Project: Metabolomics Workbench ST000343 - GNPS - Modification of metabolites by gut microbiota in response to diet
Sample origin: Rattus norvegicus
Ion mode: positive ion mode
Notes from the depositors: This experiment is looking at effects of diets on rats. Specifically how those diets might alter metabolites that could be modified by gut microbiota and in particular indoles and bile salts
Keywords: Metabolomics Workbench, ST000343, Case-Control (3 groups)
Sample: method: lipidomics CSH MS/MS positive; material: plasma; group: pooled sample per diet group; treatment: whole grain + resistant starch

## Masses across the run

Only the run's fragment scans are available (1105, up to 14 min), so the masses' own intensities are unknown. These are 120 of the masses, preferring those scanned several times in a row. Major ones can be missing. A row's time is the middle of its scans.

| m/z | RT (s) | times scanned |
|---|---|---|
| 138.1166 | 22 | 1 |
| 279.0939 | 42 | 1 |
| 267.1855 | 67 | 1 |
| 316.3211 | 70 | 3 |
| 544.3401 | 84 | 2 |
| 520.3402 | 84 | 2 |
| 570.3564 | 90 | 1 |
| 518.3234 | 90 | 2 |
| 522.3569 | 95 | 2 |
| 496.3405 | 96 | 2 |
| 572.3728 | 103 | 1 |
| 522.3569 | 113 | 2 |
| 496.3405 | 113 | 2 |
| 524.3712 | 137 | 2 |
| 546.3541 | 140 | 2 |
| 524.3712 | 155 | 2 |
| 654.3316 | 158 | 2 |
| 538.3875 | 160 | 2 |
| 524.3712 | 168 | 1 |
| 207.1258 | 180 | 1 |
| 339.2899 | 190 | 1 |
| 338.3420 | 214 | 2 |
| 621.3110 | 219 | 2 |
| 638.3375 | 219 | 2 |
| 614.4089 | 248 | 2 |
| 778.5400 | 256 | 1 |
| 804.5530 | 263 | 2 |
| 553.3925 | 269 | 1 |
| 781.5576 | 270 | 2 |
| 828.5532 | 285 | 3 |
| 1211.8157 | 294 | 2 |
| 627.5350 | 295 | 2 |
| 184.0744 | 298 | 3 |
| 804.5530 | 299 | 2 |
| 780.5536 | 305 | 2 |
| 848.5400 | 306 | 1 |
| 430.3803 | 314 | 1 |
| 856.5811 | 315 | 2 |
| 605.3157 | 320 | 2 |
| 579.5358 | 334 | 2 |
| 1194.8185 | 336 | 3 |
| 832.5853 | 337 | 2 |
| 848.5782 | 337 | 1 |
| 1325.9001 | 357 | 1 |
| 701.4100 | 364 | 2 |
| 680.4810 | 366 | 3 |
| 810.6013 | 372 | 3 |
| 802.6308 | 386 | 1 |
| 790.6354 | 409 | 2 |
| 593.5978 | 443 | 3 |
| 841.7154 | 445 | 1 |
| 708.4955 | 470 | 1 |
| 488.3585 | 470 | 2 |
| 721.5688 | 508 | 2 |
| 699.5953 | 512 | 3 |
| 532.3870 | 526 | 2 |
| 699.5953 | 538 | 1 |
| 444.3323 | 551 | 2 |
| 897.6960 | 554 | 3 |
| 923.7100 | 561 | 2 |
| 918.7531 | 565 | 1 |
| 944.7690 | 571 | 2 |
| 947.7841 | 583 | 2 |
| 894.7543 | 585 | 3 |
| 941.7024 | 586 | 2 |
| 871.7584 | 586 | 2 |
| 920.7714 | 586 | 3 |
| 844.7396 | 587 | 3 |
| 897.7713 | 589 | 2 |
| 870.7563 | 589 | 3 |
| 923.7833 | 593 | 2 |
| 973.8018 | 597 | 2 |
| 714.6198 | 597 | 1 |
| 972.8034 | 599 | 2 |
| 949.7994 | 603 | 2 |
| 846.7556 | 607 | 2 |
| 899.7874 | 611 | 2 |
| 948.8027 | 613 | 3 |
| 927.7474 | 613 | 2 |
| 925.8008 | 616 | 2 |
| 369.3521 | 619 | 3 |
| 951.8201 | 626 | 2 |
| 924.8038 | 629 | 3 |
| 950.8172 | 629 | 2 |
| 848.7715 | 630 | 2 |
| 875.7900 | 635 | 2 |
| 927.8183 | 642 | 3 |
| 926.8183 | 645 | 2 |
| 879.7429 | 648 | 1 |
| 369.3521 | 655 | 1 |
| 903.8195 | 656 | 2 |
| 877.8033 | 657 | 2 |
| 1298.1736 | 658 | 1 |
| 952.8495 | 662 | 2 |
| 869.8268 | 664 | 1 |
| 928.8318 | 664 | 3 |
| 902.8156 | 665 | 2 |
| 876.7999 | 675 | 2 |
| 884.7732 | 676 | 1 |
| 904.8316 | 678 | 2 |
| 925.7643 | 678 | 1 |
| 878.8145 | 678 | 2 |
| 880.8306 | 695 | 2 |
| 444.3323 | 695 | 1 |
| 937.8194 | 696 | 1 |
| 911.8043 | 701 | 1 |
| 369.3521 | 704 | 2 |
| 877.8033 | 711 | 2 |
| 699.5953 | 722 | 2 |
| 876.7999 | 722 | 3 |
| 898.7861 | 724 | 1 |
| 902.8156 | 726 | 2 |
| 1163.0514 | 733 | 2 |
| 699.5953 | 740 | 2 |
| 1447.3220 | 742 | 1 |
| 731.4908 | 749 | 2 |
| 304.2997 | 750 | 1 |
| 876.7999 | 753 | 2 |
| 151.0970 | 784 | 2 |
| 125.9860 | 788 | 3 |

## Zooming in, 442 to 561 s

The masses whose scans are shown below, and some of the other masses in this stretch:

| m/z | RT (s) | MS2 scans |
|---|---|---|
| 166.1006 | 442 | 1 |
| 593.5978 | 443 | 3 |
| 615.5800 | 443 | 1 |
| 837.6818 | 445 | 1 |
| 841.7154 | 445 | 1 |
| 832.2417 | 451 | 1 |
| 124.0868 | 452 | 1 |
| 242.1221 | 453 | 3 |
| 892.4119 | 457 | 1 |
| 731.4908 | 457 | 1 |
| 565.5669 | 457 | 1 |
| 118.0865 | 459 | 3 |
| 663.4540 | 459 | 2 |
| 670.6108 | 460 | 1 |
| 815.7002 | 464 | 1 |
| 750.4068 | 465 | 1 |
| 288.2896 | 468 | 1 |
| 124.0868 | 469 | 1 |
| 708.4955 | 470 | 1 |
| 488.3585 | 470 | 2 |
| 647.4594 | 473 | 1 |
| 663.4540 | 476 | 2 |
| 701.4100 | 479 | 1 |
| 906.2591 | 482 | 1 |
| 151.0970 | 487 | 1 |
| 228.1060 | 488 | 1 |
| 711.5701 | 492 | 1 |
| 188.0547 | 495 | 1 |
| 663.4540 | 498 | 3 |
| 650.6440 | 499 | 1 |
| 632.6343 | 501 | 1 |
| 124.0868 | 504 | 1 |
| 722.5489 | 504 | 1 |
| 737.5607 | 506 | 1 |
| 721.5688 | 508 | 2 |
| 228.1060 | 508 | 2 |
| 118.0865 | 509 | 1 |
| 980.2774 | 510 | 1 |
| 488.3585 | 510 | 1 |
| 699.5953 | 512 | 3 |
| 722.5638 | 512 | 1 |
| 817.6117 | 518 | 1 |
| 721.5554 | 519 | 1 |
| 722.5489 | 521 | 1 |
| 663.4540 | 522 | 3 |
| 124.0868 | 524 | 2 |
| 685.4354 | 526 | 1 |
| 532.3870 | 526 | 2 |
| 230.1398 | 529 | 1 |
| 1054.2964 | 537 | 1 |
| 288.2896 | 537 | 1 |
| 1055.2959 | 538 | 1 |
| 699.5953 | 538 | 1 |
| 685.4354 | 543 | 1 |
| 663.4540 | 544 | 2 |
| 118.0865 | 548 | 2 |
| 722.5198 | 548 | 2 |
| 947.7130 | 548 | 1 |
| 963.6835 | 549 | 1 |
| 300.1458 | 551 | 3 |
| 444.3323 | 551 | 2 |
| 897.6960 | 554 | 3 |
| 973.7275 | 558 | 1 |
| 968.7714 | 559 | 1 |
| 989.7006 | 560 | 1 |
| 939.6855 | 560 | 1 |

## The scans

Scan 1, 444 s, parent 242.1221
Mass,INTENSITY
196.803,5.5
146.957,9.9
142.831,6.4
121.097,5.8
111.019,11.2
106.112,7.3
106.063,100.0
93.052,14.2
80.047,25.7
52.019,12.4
Best ion formula, uncertain: C12H20NO2S+. A better scan would help confirm this. Much of the strong signal is not assigned to this ion.

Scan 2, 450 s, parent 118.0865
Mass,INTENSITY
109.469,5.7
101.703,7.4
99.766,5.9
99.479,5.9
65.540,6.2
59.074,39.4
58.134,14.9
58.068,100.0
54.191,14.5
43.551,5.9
Ion formula C5H12NO2+; adduct and structure open. Much of the strong signal is not assigned to this ion.

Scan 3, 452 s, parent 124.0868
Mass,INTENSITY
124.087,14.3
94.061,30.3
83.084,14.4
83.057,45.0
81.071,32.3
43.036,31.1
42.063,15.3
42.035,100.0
Best ion formula, uncertain: C6H10N3+.

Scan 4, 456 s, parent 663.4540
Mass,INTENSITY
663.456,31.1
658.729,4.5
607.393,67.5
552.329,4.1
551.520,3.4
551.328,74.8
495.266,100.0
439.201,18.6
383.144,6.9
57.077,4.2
[M+H]+ of C42H63O4P; a weak lead is Tris(2,4-di-tert-butylphenyl)phosphate, CC(C)(C)c1ccc(OP(=O)(Oc2ccc(C(C)(C)C)cc2C(C)(C)C)Oc2ccc(C(C)(C)C)cc2C(C)(C)C)c(C(C)(C)C)c1 or something close to it. A better scan would help confirm this. Estimated probability 0.69.
Ranked candidates for C42H63O4P [M+H]+:
38% Tris(2,4-di-tert-butylphenyl)phosphate, CC(C)(C)c1ccc(OP(=O)(Oc2ccc(C(C)(C)C)cc2C(C)(C)C)Oc2ccc(C(C)(C)C)cc2C(C)(C)C)c(C(C)(C)C)c1
4% tris(2,3-ditert-butylphenyl) phosphate, CC(C)(C)c1cccc(OP(=O)(Oc2cccc(C(C)(C)C)c2C(C)(C)C)Oc2cccc(C(C)(C)C)c2C(C)(C)C)c1C(C)(C)C
58% other
Peak assignments:
m/z 663.456 precursor
m/z 551.328 C34H48O4P+
m/z 495.266 C30H40O4P+
m/z 439.201 C26H32O4P+

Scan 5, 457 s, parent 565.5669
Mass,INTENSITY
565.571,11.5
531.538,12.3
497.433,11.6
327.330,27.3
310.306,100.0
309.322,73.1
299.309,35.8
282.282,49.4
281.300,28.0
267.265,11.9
Best ion formula, uncertain: C36H73N2O2+. The call may need more than this one scan. Much of the strong signal is not assigned to this ion.

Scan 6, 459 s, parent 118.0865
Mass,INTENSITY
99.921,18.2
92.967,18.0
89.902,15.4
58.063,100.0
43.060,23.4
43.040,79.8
Best ion formula, uncertain: C5H12NO2+. Much of the strong signal is not assigned to this ion.

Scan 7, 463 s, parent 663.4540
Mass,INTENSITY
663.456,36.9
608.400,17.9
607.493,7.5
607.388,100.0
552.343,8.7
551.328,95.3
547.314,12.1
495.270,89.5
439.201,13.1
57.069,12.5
[M+H]+ of C42H63O4P, probably Tris(2,4-di-tert-butylphenyl)phosphate, CC(C)(C)c1ccc(OP(=O)(Oc2ccc(C(C)(C)C)cc2C(C)(C)C)Oc2ccc(C(C)(C)C)cc2C(C)(C)C)c(C(C)(C)C)c1. A better scan would help confirm this. Estimated probability 0.73.
Ranked candidates for C42H63O4P [M+H]+:
73% Tris(2,4-di-tert-butylphenyl)phosphate, CC(C)(C)c1ccc(OP(=O)(Oc2ccc(C(C)(C)C)cc2C(C)(C)C)Oc2ccc(C(C)(C)C)cc2C(C)(C)C)c(C(C)(C)C)c1
4% tris(3,5-ditert-butylphenyl) phosphate, CC(C)(C)c1cc(OP(=O)(Oc2cc(C(C)(C)C)cc(C(C)(C)C)c2)Oc2cc(C(C)(C)C)cc(C(C)(C)C)c2)cc(C(C)(C)C)c1
23% other
Peak assignments:
m/z 663.456 precursor
m/z 607.388 C38H56O4P+ loss of C4H8
m/z 551.328 C34H48O4P+
m/z 439.201 C26H32O4P+
m/z 57.069 C4H9+

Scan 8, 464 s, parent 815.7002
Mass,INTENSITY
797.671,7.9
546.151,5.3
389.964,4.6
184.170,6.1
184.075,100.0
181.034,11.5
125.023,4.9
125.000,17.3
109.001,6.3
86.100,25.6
Likely formula C47H95N2O6P ([M+H]+, ion C47H96N2O6P+). Estimated probability 0.91. Likely class: Sphingolipids.
Peak assignments:
m/z 184.075 C12H10NO+
m/z 125.023 C6H5O3+
m/z 125.000 C2H6O4P+

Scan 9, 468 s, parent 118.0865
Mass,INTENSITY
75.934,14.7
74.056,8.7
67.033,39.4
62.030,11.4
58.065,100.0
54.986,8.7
Ion formula C5H12NO2+; adduct and structure open. Estimated probability 0.98.
Peak assignments:
m/z 58.065 C3H8N+ loss of C2H4O2

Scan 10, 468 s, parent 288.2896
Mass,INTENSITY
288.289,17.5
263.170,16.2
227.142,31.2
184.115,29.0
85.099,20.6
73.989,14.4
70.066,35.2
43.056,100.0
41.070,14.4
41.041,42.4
Ion formula C17H38NO2+; adduct and structure open. Much of the strong signal is not assigned to this ion.

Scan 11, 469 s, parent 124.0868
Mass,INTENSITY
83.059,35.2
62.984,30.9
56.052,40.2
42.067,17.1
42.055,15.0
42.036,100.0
Ion formula C6H10N3+; adduct and structure open. A better scan would help confirm this. Much of the strong signal is not assigned to this ion.

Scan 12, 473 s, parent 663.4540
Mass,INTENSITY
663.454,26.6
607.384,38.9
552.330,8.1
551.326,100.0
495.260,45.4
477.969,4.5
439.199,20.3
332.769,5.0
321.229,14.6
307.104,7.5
Ion formula C42H64O4P+; adduct and structure open. A better scan would help confirm this.

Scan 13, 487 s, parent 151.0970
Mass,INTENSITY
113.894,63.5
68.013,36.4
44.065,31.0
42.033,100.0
Best ion formula, uncertain: C6H15O4+. Much of the strong signal is not assigned to this ion.

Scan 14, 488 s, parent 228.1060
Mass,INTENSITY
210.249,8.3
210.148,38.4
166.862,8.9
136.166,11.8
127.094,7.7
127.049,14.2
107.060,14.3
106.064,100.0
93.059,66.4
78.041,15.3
Ion formula C11H18NO2S+; adduct and structure open. A better scan would help confirm this.

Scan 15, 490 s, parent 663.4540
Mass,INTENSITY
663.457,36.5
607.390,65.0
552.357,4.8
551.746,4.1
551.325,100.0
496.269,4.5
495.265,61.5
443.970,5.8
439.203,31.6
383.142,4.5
Formula C42H63O4P, ion [M+H]+. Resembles Tris(2,4-di-tert-butylphenyl)phosphate (c1(OP(=O)(Oc2ccc(C(C)(C)C)cc2C(C)(C)C)Oc2ccc(C(C)(C)C)cc2C(C)(C)C)ccc(C(C)(C)C)cc1C(C)(C)C) but not peak for peak; possibly an isomer. (Organic acids and derivatives > Organic phosphoric acids and derivatives).
Peak assignments:
m/z 663.457 precursor
m/z 607.390 C38H56O4P+ loss of C4H8
m/z 551.325 C34H48O4P+
m/z 495.265 C30H40O4P+
m/z 439.203 C26H32O4P+

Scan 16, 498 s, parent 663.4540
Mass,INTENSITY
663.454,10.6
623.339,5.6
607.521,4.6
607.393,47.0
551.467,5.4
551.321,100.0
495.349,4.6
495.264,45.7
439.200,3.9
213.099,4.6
Ion formula C42H64O4P+; adduct and structure open. A better scan would help confirm this.

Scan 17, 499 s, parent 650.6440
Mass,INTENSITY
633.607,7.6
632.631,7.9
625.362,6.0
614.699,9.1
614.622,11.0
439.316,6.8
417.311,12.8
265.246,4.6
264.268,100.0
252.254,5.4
Likely formula C42H83NO3 ([M+H]+, ion C42H84NO3+). Estimated probability 0.83. Likely class: Sphingolipids.
Peak assignments:
m/z 632.631 C42H82NO2+ loss of H2O
m/z 614.622 C42H80NO+ loss of 2 H2O
m/z 264.268 C18H34N+

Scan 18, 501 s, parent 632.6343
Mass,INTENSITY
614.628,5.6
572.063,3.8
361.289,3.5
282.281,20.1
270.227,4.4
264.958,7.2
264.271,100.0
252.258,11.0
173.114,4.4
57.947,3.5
Appears at about the same time as scan 17, and together they fit one molecule, C42H83NO3, as [M+H]+ there and [M+H-H2O]+ here. That would make the ion C42H82NO2+.

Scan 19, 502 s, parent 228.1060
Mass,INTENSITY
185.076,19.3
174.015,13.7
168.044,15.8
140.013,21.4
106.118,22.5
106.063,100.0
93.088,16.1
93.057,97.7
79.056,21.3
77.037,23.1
Best ion formula, uncertain: C11H18NO2S+. The call may need more than this one scan. Much of the strong signal is not assigned to this ion.

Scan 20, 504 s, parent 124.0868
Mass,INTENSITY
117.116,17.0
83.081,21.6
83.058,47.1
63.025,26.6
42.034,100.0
Ion formula C6H10N3+; adduct and structure open. Much of the strong signal is not assigned to this ion.

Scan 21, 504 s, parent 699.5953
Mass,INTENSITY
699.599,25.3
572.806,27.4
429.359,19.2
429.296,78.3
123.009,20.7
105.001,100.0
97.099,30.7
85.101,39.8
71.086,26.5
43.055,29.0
Unknown.

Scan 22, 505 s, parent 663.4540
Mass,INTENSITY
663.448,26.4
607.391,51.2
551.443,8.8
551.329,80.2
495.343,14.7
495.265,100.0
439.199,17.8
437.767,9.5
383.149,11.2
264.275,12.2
[M+H]+ of C42H63O4P; a weak lead is Tris(2,4-di-tert-butylphenyl)phosphate, CC(C)(C)c1ccc(OP(=O)(Oc2ccc(C(C)(C)C)cc2C(C)(C)C)Oc2ccc(C(C)(C)C)cc2C(C)(C)C)c(C(C)(C)C)c1 or something close to it. A better scan would help confirm this. Estimated probability 0.54.
Ranked candidates for C42H63O4P [M+H]+:
29% Tris(2,4-di-tert-butylphenyl)phosphate, CC(C)(C)c1ccc(OP(=O)(Oc2ccc(C(C)(C)C)cc2C(C)(C)C)Oc2ccc(C(C)(C)C)cc2C(C)(C)C)c(C(C)(C)C)c1
71% other
Peak assignments:
m/z 663.448 precursor
m/z 607.391 C38H56O4P+ loss of C4H8
m/z 495.265 C30H40O4P+

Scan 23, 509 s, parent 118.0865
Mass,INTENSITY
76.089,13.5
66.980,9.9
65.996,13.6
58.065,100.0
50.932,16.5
Ion formula C5H12NO2+; adduct and structure open. Estimated probability 1.00.
Peak assignments:
m/z 58.065 C3H8N+ loss of C2H4O2

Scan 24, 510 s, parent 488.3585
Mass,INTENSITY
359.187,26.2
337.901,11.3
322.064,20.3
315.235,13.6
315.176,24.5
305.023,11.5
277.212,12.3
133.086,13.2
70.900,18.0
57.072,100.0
Likely formula C26H46O7 ([M+NH4]+, ion C26H50NO7+). Much of the strong signal is not assigned to this ion.

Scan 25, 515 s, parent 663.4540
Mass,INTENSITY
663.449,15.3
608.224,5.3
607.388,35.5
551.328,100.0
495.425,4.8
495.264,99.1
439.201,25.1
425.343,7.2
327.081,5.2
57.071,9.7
[M+H]+ of C42H63O4P; a weak lead is Tris(2,4-di-tert-butylphenyl)phosphate, CC(C)(C)c1ccc(OP(=O)(Oc2ccc(C(C)(C)C)cc2C(C)(C)C)Oc2ccc(C(C)(C)C)cc2C(C)(C)C)c(C(C)(C)C)c1 or something close to it. A better scan would help confirm this. Estimated probability 0.54.
Ranked candidates for C42H63O4P [M+H]+:
29% Tris(2,4-di-tert-butylphenyl)phosphate, CC(C)(C)c1ccc(OP(=O)(Oc2ccc(C(C)(C)C)cc2C(C)(C)C)Oc2ccc(C(C)(C)C)cc2C(C)(C)C)c(C(C)(C)C)c1
71% other
Peak assignments:
m/z 663.449 precursor
m/z 607.388 C38H56O4P+ loss of C4H8
m/z 551.328 C34H48O4P+
m/z 495.264 C30H40O4P+
m/z 439.201 C26H32O4P+

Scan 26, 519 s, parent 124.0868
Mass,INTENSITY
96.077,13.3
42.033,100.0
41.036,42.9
Likely formula C6H9N3 ([M+H]+, ion C6H10N3+). Estimated probability 0.76.
Ranked candidates for C6H9N3 [M+H]+:
30% 3,3'-Iminobispropanenitrile, N#CCCNCCC#N
70% other
Peak assignments:
m/z 42.033 C2H4N+ loss of C4H6N2

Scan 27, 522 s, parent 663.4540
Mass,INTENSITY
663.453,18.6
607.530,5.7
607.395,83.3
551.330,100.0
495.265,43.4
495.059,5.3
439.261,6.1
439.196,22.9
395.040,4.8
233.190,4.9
Ion formula C42H64O4P+; adduct and structure open. A better scan would help confirm this.

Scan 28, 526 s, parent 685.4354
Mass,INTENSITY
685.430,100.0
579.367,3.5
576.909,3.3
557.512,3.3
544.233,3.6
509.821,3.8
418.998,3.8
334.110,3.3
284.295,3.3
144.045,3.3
Ion formula C42H63NaO4P+; adduct and structure open. Another ion of the same compound would help confirm this.

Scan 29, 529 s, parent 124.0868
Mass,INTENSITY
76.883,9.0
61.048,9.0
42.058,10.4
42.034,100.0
Likely formula C6H9N3 ([M+H]+, ion C6H10N3+). Estimated probability 0.78.
Ranked candidates for C6H9N3 [M+H]+:
34% benzene-1,3,5-triamine, Nc1cc(N)cc(N)c1
4% 3,3'-Iminobispropanenitrile, N#CCCNCCC#N
4% benzene-1,2,4-triamine, Nc1ccc(N)c(N)c1
58% other
Peak assignments:
m/z 42.034 C2H4N+ loss of C4H6N2

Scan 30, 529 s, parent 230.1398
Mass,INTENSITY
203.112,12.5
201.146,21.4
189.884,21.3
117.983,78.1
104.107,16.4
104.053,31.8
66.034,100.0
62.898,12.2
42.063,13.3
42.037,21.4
Unknown.

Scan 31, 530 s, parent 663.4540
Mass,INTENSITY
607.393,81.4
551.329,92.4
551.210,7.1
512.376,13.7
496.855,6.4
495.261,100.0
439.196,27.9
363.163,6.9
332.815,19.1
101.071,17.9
Ion formula C42H64O4P+; adduct and structure open. A better scan would help confirm this.

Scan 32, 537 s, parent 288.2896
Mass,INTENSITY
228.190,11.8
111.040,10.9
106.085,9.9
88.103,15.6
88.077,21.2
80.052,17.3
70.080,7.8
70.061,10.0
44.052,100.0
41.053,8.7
Best ion formula, uncertain: C17H38NO2+. Much of the strong signal is not assigned to this ion.

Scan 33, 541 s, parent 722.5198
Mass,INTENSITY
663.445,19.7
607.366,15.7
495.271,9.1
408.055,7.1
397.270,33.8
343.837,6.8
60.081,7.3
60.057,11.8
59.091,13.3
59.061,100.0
Neutral losses: C3H9N to 663.445.

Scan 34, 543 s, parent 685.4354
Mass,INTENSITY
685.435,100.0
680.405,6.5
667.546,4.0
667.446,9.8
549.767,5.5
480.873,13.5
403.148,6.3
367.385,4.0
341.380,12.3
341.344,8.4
Ion formula C42H63NaO4P+; adduct and structure open. Another ion of the same compound would help confirm this.

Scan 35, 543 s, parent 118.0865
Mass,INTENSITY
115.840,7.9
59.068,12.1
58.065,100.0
Ion formula C5H12NO2+; adduct and structure open. Estimated probability 0.99.
Peak assignments:
m/z 58.065 C3H8N+ loss of C2H4O2

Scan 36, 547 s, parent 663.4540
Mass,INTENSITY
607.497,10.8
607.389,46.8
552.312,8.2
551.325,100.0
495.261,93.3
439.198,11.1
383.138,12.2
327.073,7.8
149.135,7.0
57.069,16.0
[M+H]+ of C42H63O4P, probably Tris(2,4-di-tert-butylphenyl)phosphate, CC(C)(C)c1ccc(OP(=O)(Oc2ccc(C(C)(C)C)cc2C(C)(C)C)Oc2ccc(C(C)(C)C)cc2C(C)(C)C)c(C(C)(C)C)c1. A better scan would help confirm this. Estimated probability 0.74.
Ranked candidates for C42H63O4P [M+H]+:
74% Tris(2,4-di-tert-butylphenyl)phosphate, CC(C)(C)c1ccc(OP(=O)(Oc2ccc(C(C)(C)C)cc2C(C)(C)C)Oc2ccc(C(C)(C)C)cc2C(C)(C)C)c(C(C)(C)C)c1
4% tris(3,5-ditert-butylphenyl) phosphate, CC(C)(C)c1cc(OP(=O)(Oc2cc(C(C)(C)C)cc(C(C)(C)C)c2)Oc2cc(C(C)(C)C)cc(C(C)(C)C)c2)cc(C(C)(C)C)c1
22% other
Peak assignments:
m/z 607.389 C38H56O4P+ loss of C4H8
m/z 551.325 C34H48O4P+

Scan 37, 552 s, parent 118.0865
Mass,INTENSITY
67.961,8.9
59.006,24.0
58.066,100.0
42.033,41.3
Ion formula C5H12NO2+; adduct and structure open.

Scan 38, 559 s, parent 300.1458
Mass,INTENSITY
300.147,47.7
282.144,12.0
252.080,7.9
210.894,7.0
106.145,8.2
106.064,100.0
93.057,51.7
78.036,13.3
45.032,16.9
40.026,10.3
Not annotated.

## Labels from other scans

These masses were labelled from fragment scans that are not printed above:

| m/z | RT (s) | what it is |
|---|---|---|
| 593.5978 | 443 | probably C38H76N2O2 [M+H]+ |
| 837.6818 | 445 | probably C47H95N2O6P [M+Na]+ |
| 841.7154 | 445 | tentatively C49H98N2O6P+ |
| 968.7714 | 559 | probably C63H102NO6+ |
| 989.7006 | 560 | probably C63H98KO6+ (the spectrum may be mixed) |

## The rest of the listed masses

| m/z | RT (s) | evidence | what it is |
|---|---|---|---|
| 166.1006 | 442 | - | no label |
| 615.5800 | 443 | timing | probably [M+Na]+ of the molecule that gives 593.5978 (C38H76N2O2) |
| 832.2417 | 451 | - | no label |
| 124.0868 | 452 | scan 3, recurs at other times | tentatively C6H10N3+ (perhaps background, or a peak's tail) |
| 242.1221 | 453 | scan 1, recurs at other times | tentatively C12H20NO2S+ (the spectrum may be mixed) (perhaps background, or a peak's tail) |
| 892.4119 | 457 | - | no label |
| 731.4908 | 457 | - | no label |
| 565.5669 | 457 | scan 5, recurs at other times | tentatively C36H73N2O2+ (the spectrum may be mixed) (perhaps background, or a peak's tail) |
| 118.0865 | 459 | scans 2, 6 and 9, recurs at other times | probably C5H12NO2+ (the spectrum may be mixed) (perhaps background, or a peak's tail) |
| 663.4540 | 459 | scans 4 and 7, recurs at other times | likely Tris(2,4-di-tert-butylphenyl)phosphate, C42H63O4P [M+H]+, usually a lab contaminant (perhaps background, or a peak's tail) |
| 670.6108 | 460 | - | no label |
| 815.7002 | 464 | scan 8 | probably C47H95N2O6P [M+H]+ |
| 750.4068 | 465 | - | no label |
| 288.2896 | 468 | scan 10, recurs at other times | probably C17H38NO2+ (the spectrum may be mixed) (perhaps background, or a peak's tail) |
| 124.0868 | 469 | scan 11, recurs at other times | probably C6H10N3+ (the spectrum may be mixed) (perhaps background, or a peak's tail) |
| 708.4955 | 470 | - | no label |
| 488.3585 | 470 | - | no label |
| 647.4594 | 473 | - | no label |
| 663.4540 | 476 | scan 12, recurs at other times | probably C42H64O4P+ (perhaps background, or a peak's tail) |
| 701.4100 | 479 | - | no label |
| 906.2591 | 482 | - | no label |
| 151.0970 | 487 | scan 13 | tentatively C6H15O4+ (the spectrum may be mixed) |
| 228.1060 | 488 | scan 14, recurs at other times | probably C11H18NO2S+ (perhaps background, or a peak's tail) |
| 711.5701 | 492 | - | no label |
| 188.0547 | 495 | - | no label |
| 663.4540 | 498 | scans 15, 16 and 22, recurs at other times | tentatively Tris(2,4-di-tert-butylphenyl)phosphate or an isomer, C42H63O4P [M+H]+, usually a lab contaminant (perhaps background, or a peak's tail) |
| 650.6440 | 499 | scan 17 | probably C42H83NO3 [M+H]+ |
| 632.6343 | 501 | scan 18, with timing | probably [M+H-H2O]+ of the molecule that gives 650.6440 (C42H83NO3) |
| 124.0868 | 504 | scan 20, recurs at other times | probably C6H10N3+ (the spectrum may be mixed) (perhaps background, or a peak's tail) |
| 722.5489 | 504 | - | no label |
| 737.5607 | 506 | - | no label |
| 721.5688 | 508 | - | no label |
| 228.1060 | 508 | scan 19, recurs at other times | tentatively C11H18NO2S+ (the spectrum may be mixed) (perhaps background, or a peak's tail) |
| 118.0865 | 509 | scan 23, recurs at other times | C5H12NO2+ (perhaps background, or a peak's tail) |
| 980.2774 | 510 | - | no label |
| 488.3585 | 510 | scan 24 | probably C26H46O7 [M+NH4]+ (the spectrum may be mixed) |
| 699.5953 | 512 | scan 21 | no label |
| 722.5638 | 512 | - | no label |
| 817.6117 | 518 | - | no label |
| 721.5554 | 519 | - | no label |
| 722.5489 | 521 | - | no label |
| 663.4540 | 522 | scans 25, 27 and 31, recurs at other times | tentatively Tris(2,4-di-tert-butylphenyl)phosphate or an isomer, C42H63O4P [M+H]+, usually a lab contaminant (perhaps background, or a peak's tail) |
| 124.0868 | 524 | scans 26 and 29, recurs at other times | probably C6H9N3 [M+H]+ (perhaps background, or a peak's tail) |
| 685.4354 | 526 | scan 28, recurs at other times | probably C42H63NaO4P+ (perhaps background, or a peak's tail) |
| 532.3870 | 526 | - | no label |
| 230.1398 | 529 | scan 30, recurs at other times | no label (perhaps background, or a peak's tail) |
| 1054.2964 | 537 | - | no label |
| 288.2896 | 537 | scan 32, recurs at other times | tentatively C17H38NO2+ (the spectrum may be mixed) (perhaps background, or a peak's tail) |
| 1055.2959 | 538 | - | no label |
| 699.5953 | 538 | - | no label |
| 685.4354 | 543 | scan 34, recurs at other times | probably C42H63NaO4P+ (perhaps background, or a peak's tail) |
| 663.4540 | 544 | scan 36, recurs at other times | likely Tris(2,4-di-tert-butylphenyl)phosphate, C42H63O4P [M+H]+, usually a lab contaminant (perhaps background, or a peak's tail) |
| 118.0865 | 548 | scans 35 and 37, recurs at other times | C5H12NO2+ (perhaps background, or a peak's tail) |
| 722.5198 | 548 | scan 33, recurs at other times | no label (perhaps background, or a peak's tail) |
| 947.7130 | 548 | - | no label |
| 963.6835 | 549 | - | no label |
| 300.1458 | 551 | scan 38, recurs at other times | no label (perhaps background, or a peak's tail) |
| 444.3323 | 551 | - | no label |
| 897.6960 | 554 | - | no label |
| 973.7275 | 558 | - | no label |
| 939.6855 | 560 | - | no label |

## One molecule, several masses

- At 443 s, 2 masses probably come from one molecule, C38H76N2O2: 593.5978 [M+H]+ and 615.5800 [M+Na]+.
- At 499 s, 2 masses probably come from one molecule, C42H83NO3: 650.6440 [M+H]+ and 632.6343 [M+H-H2O]+.